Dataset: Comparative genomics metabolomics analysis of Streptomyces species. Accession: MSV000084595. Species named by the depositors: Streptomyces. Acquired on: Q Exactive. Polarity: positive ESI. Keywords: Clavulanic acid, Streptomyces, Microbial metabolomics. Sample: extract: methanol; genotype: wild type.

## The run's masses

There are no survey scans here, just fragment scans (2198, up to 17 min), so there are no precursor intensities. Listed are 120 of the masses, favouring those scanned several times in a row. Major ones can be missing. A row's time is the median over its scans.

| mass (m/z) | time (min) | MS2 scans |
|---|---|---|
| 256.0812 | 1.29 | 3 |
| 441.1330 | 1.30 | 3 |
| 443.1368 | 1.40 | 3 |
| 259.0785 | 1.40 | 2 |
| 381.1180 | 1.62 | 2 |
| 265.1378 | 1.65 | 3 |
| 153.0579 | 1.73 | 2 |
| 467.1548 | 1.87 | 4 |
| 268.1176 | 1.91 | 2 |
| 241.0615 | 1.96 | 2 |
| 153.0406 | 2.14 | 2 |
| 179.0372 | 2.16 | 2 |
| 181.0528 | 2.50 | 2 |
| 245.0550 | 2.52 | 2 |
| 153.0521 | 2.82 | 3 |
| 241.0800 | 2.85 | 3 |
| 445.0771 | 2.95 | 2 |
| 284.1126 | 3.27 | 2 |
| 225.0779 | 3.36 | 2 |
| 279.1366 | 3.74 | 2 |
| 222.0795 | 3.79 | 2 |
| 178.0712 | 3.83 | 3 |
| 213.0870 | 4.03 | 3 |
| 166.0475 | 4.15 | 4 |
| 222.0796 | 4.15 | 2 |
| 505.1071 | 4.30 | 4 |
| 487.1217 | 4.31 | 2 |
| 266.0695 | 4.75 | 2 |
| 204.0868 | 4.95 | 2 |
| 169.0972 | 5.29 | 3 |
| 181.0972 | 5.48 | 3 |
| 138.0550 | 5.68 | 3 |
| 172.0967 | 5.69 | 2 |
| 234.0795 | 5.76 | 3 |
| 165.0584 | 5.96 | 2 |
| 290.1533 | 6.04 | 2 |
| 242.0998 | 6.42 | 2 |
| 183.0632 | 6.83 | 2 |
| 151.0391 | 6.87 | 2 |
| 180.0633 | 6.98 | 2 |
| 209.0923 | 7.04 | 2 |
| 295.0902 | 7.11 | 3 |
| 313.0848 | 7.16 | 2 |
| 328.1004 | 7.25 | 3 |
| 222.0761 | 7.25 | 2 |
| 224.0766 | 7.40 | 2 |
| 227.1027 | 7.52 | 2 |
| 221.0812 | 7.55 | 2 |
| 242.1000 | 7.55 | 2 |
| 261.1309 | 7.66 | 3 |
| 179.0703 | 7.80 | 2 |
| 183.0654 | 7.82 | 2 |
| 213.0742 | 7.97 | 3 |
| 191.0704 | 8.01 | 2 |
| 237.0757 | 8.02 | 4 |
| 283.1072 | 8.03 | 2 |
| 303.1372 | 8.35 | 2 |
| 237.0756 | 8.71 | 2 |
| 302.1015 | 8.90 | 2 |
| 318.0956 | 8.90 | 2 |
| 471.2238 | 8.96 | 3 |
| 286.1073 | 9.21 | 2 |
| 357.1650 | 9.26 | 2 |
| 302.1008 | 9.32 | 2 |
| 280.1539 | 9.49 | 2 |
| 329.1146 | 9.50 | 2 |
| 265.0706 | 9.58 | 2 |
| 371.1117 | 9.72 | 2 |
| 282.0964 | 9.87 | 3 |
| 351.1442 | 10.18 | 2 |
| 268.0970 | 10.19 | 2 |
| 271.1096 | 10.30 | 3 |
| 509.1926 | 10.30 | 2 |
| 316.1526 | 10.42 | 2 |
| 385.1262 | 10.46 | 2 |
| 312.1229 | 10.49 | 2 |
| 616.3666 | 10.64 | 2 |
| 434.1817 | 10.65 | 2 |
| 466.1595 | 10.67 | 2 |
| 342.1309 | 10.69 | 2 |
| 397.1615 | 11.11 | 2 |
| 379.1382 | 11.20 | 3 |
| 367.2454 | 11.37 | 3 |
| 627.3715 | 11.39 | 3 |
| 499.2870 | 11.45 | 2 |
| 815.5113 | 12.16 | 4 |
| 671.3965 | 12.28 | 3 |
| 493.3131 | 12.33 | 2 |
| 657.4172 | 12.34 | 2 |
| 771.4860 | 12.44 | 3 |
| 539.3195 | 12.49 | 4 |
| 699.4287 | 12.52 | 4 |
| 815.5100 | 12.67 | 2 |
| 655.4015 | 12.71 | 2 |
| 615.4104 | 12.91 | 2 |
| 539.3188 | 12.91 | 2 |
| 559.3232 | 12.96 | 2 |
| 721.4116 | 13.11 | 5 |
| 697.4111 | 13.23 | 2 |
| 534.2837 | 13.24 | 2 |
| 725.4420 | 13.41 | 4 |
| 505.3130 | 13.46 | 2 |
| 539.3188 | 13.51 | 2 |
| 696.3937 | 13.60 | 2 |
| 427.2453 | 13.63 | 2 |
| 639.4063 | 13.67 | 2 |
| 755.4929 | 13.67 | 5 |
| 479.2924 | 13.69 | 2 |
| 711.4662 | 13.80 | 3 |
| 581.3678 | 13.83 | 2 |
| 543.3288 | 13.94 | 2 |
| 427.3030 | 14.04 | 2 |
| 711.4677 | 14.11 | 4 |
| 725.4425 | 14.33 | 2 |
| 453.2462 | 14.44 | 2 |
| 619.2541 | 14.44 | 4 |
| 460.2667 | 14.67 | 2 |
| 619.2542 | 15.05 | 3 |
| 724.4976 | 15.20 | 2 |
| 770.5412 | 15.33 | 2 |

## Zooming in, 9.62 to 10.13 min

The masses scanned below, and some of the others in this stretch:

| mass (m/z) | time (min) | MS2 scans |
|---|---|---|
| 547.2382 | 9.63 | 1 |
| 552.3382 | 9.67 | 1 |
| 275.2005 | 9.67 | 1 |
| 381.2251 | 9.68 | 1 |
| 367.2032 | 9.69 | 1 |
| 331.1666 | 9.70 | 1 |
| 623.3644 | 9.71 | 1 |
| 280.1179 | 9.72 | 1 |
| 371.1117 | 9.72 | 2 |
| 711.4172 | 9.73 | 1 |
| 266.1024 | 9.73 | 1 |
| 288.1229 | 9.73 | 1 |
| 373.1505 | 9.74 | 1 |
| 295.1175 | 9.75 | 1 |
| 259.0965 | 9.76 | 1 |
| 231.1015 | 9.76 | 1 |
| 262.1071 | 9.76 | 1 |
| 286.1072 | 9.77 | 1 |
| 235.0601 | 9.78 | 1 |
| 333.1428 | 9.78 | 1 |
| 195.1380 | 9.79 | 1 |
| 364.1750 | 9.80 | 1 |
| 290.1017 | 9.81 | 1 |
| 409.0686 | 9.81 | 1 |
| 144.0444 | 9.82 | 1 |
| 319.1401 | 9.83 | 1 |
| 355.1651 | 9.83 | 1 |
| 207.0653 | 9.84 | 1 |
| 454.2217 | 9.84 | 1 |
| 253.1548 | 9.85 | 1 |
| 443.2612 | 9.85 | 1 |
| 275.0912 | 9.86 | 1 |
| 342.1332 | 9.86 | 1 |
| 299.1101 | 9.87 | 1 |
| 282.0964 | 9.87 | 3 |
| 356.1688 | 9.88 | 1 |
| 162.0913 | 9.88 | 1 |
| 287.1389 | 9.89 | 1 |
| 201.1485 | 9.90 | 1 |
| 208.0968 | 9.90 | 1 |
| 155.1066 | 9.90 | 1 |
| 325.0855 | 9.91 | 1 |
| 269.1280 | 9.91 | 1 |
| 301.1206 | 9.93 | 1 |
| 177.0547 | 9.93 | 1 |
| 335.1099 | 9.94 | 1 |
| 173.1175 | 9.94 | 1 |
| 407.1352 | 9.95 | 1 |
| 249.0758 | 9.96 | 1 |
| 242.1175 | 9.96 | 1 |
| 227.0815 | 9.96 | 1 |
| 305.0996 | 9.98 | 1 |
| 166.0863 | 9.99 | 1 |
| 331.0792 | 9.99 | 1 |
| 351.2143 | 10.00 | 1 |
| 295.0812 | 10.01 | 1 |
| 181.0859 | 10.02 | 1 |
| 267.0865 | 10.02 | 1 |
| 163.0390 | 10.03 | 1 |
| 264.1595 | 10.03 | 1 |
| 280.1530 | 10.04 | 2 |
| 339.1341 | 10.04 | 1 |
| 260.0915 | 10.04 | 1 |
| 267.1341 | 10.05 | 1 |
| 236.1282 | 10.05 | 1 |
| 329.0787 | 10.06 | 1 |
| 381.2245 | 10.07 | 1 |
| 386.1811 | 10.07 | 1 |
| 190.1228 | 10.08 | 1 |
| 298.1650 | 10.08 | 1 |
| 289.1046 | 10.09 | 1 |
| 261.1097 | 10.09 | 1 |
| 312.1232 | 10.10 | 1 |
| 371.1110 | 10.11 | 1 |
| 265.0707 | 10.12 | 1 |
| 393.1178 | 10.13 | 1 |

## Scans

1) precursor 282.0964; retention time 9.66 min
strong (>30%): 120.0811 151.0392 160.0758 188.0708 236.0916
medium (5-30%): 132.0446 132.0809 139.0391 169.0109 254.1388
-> Candidate ion formulas, none certain: C13H16NO6+ 0.62. Top candidate: [M+H]+ of C13H15NO6. Under C13H16NO6+: fragments: 236.0916 C12H14NO4+, 160.0758 C10H10NO+, 151.0392 C8H7O3+, 120.0811 C8H10N+. Mass differences fit CH2O2 to 236.0916.

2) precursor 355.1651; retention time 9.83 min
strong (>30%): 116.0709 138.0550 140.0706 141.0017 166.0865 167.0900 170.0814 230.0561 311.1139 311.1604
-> Ion C20H23N2O4+, likely [M+H]+ of C20H22N2O4; structure open. A better scan would help confirm this. Confidence 0.85.

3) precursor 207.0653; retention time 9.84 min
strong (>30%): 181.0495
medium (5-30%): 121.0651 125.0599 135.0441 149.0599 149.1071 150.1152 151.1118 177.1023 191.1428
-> Fragment formulas: 181.0495 C9H9O4+, 135.0441 C8H7O2+, 125.0599 C7H9O2+. Ion formula C11H11O4+; adduct and structure open. Confidence 0.98.

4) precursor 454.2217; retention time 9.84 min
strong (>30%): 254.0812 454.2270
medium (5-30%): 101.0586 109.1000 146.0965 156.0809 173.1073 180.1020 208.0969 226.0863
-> Best ion formula, uncertain: C26H32NO6+. A better scan would help confirm this. Confidence 0.71.

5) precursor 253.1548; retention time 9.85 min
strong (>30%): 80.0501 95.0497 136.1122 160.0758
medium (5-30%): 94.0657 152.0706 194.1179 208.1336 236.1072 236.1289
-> Best ion formula, uncertain: C13H21N2O3+. This spectrum alone may not be enough to confirm it. Confidence 0.64.

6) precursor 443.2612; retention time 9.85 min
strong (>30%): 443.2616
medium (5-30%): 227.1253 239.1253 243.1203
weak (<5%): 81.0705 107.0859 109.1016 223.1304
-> Small ions: 109.1016 C8H13+.

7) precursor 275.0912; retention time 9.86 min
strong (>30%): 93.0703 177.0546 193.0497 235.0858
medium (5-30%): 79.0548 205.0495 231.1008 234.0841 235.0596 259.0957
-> Best ion formula, uncertain: C15H15O5+. Another ion of the same compound would help confirm this. Confidence 0.89.

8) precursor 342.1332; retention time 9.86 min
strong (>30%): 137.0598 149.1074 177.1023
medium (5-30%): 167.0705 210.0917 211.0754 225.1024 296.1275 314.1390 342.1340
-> Fragments: 314.1390 C18H20NO4+, 211.0754 C14H11O2+, 210.0917 C14H12NO+, 167.0705 C9H11O3+, 137.0598 C8H9O2+. Best ion formula, uncertain: C19H20NO5+. Confidence 0.66.

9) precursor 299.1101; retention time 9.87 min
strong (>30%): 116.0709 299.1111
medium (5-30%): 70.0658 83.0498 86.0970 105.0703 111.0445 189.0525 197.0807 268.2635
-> Small ions: 116.0709 C5H10NO2+, 111.0445 C6H7O2+, 105.0703 C8H9+, 86.0970 C5H12N+, 70.0658 C4H8N+.

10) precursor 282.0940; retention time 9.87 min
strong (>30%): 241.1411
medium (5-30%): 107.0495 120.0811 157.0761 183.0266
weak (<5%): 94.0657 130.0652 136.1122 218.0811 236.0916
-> Small ions: 120.0811 C8H10N+, 107.0495 C7H7O+.

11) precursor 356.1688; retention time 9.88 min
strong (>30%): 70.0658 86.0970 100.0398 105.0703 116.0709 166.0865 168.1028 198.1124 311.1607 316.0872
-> Small ions: 168.1028 C9H14NO2+, 116.0709 C5H10NO2+, 100.0398 C4H6NO2+, 86.0970 C5H12N+, 70.0658 C4H8N+.

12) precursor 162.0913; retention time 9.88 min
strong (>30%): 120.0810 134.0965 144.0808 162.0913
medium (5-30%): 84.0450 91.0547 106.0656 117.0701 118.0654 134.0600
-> Ion formula C10H12NO+; adduct and structure open. Confidence 1.00.

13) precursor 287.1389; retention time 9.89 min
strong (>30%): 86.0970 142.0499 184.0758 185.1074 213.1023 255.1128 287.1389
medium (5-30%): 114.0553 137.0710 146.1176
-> Fragment formulas: 255.1128 C15H15N2O2+, 213.1023 C13H13N2O+, 185.1074 C12H13N2+, 184.0758 C12H10NO+, 142.0499 C6H8NO3+, 86.0970 C5H12N+. C16H19N2O3+ fits the precursor's mass; [M+H]+ of C16H18N2O3. Structure not assigned.

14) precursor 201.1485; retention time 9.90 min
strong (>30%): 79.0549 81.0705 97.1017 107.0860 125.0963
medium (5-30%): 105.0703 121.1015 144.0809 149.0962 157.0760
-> Peaks explained: 149.0962 C10H13O+, 125.0963 C8H13O+, 107.0860 C8H11+, 97.1017 C7H13+, 81.0705 C6H9+, 79.0549 C6H7+. Ion formula C11H21O3+; adduct and structure open. Confidence 0.99.

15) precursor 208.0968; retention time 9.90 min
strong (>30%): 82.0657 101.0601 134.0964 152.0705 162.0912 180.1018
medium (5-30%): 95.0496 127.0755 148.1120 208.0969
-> Fragment formulas: 180.1018 C10H14NO2+, 162.0912 C10H12NO+, 134.0964 C9H12N+, 101.0601 C5H9O2+. Ion formula C11H14NO3+; adduct and structure open. Confidence 0.99.

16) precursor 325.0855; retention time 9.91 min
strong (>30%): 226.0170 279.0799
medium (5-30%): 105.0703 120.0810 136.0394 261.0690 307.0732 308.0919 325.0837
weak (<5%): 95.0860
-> Candidate ion formulas, none certain: C14H17N2O5S+ 0.89; C8H18N2NaO10+ 0.09. Top candidate: [M+H]+ of C14H16N2O5S. Under C14H17N2O5S+: fragments: 279.0799 C13H15N2O3S+, 226.0170 C9H8NO4S+, 105.0703 C8H9+. Mass differences fit CH2O2 to 279.0799, CH2O2 + H2O to 261.0690.

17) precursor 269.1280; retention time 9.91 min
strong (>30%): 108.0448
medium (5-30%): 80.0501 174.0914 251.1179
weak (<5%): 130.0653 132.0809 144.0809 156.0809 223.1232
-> Best ion formula, uncertain: C16H17N2O2+. A better scan would help confirm this. Confidence 0.70.

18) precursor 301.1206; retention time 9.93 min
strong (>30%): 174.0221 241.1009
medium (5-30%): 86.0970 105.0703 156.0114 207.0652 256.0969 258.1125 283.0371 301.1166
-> Candidate ion formulas, none certain: C13H21N2O4S+ 0.75. Top candidate: [M+H]+ of C13H20N2O4S. Under C13H21N2O4S+: assigned ions: 241.1009 C11H17N2O2S+, 207.0652 C11H11O4+, 174.0221 C6H8NO3S+, 156.0114 C6H6NO2S+, 105.0703 C8H9+, 86.0970 C5H12N+. Mass differences fit C2H4O2 to 241.1009.

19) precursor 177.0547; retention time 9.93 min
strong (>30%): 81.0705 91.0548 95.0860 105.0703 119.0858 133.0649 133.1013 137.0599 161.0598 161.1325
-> Fragments: 133.0649 C9H9O+, 105.0703 C8H9+, 91.0548 C7H7+. Ion formula C10H9O3+; adduct and structure open.

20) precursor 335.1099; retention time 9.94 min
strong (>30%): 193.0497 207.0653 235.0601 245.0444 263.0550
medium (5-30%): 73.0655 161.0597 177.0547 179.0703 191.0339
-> Reads as metal adduct ion. Confidence 0.56.

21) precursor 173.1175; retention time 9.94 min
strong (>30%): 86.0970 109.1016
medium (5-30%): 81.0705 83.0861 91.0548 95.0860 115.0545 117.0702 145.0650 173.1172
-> Mass differences fit CH2O2 + H2O to 109.1016. Small ions: 109.1016 C8H13+, 95.0860 C7H11+, 83.0861 C6H11+, 81.0705 C6H9+.

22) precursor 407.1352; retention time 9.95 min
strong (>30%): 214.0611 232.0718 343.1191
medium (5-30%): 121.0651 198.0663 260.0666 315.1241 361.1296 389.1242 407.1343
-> Fragment formulas: 343.1191 C20H15N4O2+, 232.0718 C11H10N3O3+. Ion C21H19N4O5+, likely [M+H]+ of C21H18N4O5; structure open. Confidence 0.85. Likely class: Carboxylic acids and derivatives.

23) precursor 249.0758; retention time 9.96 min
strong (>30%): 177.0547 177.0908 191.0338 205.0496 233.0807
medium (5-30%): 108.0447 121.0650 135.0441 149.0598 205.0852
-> Fragments: 205.0496 C11H9O4+, 191.0338 C10H7O4+, 177.0908 C11H13O2+, 177.0547 C10H9O3+. Ion formula C13H13O5+; adduct and structure open. Confidence 0.98.

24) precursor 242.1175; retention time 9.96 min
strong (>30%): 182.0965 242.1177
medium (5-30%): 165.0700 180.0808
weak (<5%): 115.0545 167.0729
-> Peaks explained: 182.0965 C13H12N+, 165.0700 C13H9+. Ion C15H16NO2+, likely [M+H]+ of C15H15NO2; structure open. Confidence 0.97.

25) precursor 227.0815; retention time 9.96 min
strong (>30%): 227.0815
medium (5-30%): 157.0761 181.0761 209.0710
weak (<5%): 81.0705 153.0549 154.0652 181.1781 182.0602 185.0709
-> Assigned product ions: 209.0710 C13H9N2O+, 181.0761 C12H9N2+. Ion C13H11N2O2+, likely [M+H]+ of C13H10N2O2; structure open. Confidence 0.94.
Candidates for C13H10N2O2 [M+H]+, with the chance of each: Sphecoline G, CC(=O)c1nc(O)cc2c1[nH]c1ccccc12, p=7% | 9-aminoacridine-1,3-diol, Nc1c2ccccc2nc2cc(O)cc(O)c12, p=5% | other, p=88%

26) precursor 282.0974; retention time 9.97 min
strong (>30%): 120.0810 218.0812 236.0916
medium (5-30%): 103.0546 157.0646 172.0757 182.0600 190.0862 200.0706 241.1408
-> Assigned product ions: 218.0812 C12H12NO3+, 120.0810 C8H10N+. Ion C13H16NO6+, likely [M+H]+ of C13H15NO6; structure open. Confidence 0.97. Likely class: Carboxylic acids and derivatives.
Candidates for C13H15NO6 [M+H]+, with the chance of each: O=C(O)CC(O)C(=O)NC(Cc1ccccc1)C(=O)O (in silico), p=15% | O=C(CC(O)C(=O)O)NC(Cc1ccccc1)C(=O)O (in silico), p=7% | other, p=78%

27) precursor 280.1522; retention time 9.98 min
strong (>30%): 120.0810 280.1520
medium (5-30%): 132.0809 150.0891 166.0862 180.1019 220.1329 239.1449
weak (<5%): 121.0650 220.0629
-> Candidate ion formulas, none certain: C13H23NNaO4+ 0.16.

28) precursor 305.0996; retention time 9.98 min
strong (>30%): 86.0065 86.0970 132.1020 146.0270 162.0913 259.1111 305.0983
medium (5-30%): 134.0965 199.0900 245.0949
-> Candidate ion formulas, none certain: C12H21N2O3S2+ 0.38. Small ions: 162.0913 C10H12NO+, 134.0965 C9H12N+, 132.1020 C6H14NO2+, 86.0970 C5H12N+.

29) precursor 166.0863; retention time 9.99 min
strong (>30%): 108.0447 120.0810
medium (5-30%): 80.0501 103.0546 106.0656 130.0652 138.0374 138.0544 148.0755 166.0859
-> Assigned ions: 120.0810 C8H10N+, 108.0447 C6H6NO+, 80.0501 C5H6N+. Ion C9H12NO2+, likely [M+H]+ of C9H11NO2; structure open. Confidence 0.96.
Candidates for C9H11NO2 [M+H]+, with the chance of each: Phenylalanine, NC(Cc1ccccc1)C(=O)O, p=33% | other, p=67%

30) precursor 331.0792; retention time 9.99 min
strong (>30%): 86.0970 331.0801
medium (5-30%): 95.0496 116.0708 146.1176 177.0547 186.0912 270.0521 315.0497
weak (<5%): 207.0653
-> Small ions: 146.1176 C7H16NO2+, 116.0708 C5H10NO2+, 95.0496 C6H7O+, 86.0970 C5H12N+.

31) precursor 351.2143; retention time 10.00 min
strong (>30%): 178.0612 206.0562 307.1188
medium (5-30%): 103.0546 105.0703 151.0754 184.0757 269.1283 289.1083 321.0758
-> Ion C18H32NaO5+, likely [M+Na]+ of C18H32O5; structure open. A better scan would help confirm this. Confidence 0.77.

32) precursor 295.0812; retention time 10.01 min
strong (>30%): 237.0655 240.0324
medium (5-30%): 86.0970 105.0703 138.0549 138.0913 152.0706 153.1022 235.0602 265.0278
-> Mass differences fit C2H4O2 to 235.0602. Small ions: 152.0706 C8H10NO2+, 138.0549 C7H8NO2+, 105.0703 C8H9+, 86.0970 C5H12N+.

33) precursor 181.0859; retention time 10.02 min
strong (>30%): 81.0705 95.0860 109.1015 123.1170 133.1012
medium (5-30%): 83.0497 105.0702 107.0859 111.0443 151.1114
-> Assigned product ions: 109.1015 C8H13+, 95.0860 C7H11+, 81.0705 C6H9+. Ion formula C10H13O3+; adduct and structure open. Confidence 1.00.
Candidates for C10H12O3 [M+H]+, with the chance of each: Coniferyl alcohol, COc1cc(C=CCO)ccc1O, p=12% | other, p=88%

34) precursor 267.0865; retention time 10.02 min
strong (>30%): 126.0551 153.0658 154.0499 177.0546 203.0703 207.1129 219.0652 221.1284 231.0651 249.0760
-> Mass differences fit H2O to 249.0760, 2 H2O to 231.0651, CH2O2 + H2O to 203.0703. Small ions: 126.0551 C6H8NO2+.

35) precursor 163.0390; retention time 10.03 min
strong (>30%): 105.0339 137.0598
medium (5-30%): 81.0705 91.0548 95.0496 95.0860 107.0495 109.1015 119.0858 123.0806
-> Assigned product ions: 107.0495 C7H7O+, 105.0339 C7H5O+, 91.0548 C7H7+. Ion formula C9H7O3+; adduct and structure open. Much of the strong signal is not assigned to this ion.

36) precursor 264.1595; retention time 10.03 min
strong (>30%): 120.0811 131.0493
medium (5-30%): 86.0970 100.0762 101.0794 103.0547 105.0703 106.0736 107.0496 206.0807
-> Peaks explained: 131.0493 C9H7O+, 120.0811 C8H10N+, 107.0496 C7H7O+, 105.0703 C8H9+, 103.0547 C8H7+, 100.0762 C5H10NO+. Ion C15H22NO3+, likely [M+H]+ of C15H21NO3; structure open. Confidence 0.93.

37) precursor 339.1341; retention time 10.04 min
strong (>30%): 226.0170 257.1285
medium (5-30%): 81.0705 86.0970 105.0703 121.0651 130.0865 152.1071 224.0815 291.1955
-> Small ions: 152.1071 C9H14NO+, 130.0865 C6H12NO2+, 105.0703 C8H9+, 86.0970 C5H12N+, 81.0705 C6H9+.

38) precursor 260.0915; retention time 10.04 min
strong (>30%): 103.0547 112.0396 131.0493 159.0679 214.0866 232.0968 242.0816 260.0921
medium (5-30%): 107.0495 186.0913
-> Assigned ions: 214.0866 C13H12NO2+, 103.0547 C8H7+. Ion formula C14H14NO4+; adduct and structure open. Confidence 1.00.

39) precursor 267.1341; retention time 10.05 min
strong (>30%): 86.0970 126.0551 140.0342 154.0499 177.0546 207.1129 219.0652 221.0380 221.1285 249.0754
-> Assigned product ions: 221.1285 C12H17N2O2+, 207.1129 C11H15N2O2+, 154.0499 C7H8NO3+. Ion C13H19N2O4+, likely [M+H]+ of C13H18N2O4; structure open. Confidence 0.73.
Candidates for C13H18N2O4 [M+H]+, with the chance of each: COc1cc(OC)nc(C2CCCCC2C(=O)O)n1, p=14% | other, p=86%

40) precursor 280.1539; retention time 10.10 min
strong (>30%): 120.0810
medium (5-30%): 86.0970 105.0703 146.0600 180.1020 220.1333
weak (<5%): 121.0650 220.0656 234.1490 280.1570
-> Assigned product ions: 220.1333 C13H18NO2+, 180.1020 C10H14NO2+, 120.0810 C8H10N+, 86.0970 C5H12N+. Ion formula C15H22NO4+; adduct and structure open. Confidence 1.00. Likely class: Carboxylic acids and derivatives.

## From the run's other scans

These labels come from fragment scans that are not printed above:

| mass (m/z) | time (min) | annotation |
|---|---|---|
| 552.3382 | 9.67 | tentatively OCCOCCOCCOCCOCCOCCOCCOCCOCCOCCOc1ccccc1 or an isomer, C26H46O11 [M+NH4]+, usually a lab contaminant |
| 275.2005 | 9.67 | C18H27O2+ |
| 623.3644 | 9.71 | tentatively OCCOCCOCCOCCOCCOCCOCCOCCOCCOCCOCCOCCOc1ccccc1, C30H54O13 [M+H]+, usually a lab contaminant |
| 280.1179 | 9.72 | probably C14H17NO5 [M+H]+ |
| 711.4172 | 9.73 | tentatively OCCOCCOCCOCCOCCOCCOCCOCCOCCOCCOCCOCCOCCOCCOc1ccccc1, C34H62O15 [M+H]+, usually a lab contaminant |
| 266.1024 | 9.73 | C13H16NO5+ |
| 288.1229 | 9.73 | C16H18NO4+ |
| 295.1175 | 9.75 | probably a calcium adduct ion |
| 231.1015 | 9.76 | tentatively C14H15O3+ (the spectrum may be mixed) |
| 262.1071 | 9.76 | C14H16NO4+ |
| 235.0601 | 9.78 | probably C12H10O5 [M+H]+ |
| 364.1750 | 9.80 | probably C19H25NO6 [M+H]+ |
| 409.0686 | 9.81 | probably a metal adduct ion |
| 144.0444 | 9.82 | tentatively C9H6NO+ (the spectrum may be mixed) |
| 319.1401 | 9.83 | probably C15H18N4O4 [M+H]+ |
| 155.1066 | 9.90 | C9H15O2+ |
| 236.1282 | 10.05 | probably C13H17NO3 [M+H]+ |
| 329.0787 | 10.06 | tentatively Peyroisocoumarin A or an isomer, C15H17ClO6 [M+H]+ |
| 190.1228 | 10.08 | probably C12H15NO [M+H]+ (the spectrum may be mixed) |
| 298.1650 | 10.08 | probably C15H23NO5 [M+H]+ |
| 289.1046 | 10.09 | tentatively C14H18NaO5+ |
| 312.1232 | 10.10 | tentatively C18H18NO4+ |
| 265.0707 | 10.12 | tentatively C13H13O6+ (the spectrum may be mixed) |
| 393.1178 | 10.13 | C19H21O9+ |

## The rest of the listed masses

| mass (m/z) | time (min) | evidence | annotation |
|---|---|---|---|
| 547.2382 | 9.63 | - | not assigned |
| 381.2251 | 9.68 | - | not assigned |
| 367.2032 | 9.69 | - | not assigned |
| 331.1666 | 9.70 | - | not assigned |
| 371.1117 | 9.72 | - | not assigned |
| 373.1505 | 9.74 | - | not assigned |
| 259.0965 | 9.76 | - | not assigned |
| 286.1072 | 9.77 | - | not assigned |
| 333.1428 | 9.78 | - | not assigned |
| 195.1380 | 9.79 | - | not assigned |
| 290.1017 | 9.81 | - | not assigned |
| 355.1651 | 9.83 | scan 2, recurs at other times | probably C20H22N2O4 [M+H]+ (perhaps background, or a peak's tail) |
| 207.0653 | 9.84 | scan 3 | C11H11O4+ |
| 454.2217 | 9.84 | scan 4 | tentatively C26H32NO6+ |
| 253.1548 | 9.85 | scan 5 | tentatively C13H21N2O3+ |
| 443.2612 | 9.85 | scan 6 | not assigned |
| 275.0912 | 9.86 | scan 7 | tentatively C15H15O5+ |
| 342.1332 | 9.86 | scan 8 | tentatively C19H20NO5+ |
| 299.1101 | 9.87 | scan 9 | not assigned |
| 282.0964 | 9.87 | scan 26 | probably C13H15NO6 [M+H]+ |
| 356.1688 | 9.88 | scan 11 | not assigned |
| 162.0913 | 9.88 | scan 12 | C10H12NO+ |
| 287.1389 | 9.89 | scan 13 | probably C16H18N2O3 [M+H]+ |
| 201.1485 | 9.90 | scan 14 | C11H21O3+ |
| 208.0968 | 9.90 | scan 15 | C11H14NO3+ |
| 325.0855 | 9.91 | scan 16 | not assigned |
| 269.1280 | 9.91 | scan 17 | tentatively C16H17N2O2+ |
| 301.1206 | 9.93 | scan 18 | not assigned |
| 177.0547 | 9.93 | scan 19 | probably C10H9O3+ |
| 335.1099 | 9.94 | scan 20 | probably a metal adduct ion |
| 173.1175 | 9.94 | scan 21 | not assigned |
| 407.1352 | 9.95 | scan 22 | probably C21H18N4O5 [M+H]+ |
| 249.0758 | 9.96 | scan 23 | C13H13O5+ |
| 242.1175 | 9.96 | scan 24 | probably C15H15NO2 [M+H]+ |
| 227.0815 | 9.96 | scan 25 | probably C13H10N2O2 [M+H]+ |
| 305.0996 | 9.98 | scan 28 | not assigned |
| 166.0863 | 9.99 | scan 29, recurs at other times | probably C9H11NO2 [M+H]+ (perhaps background, or a peak's tail) |
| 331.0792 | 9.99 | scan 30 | not assigned |
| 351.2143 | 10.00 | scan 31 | probably C18H32O5 [M+Na]+ |
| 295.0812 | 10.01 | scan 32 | not assigned |
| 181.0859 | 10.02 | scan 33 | C10H13O3+ |
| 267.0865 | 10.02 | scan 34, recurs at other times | not assigned (perhaps background, or a peak's tail) |
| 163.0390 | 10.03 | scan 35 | probably C9H7O3+ (the spectrum may be mixed) |
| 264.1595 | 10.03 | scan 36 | probably C15H21NO3 [M+H]+ |
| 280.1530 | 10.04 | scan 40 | C15H22NO4+ |
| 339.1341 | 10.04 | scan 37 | not assigned |
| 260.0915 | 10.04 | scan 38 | C14H14NO4+ |
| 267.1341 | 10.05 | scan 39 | probably C13H18N2O4 [M+H]+ |
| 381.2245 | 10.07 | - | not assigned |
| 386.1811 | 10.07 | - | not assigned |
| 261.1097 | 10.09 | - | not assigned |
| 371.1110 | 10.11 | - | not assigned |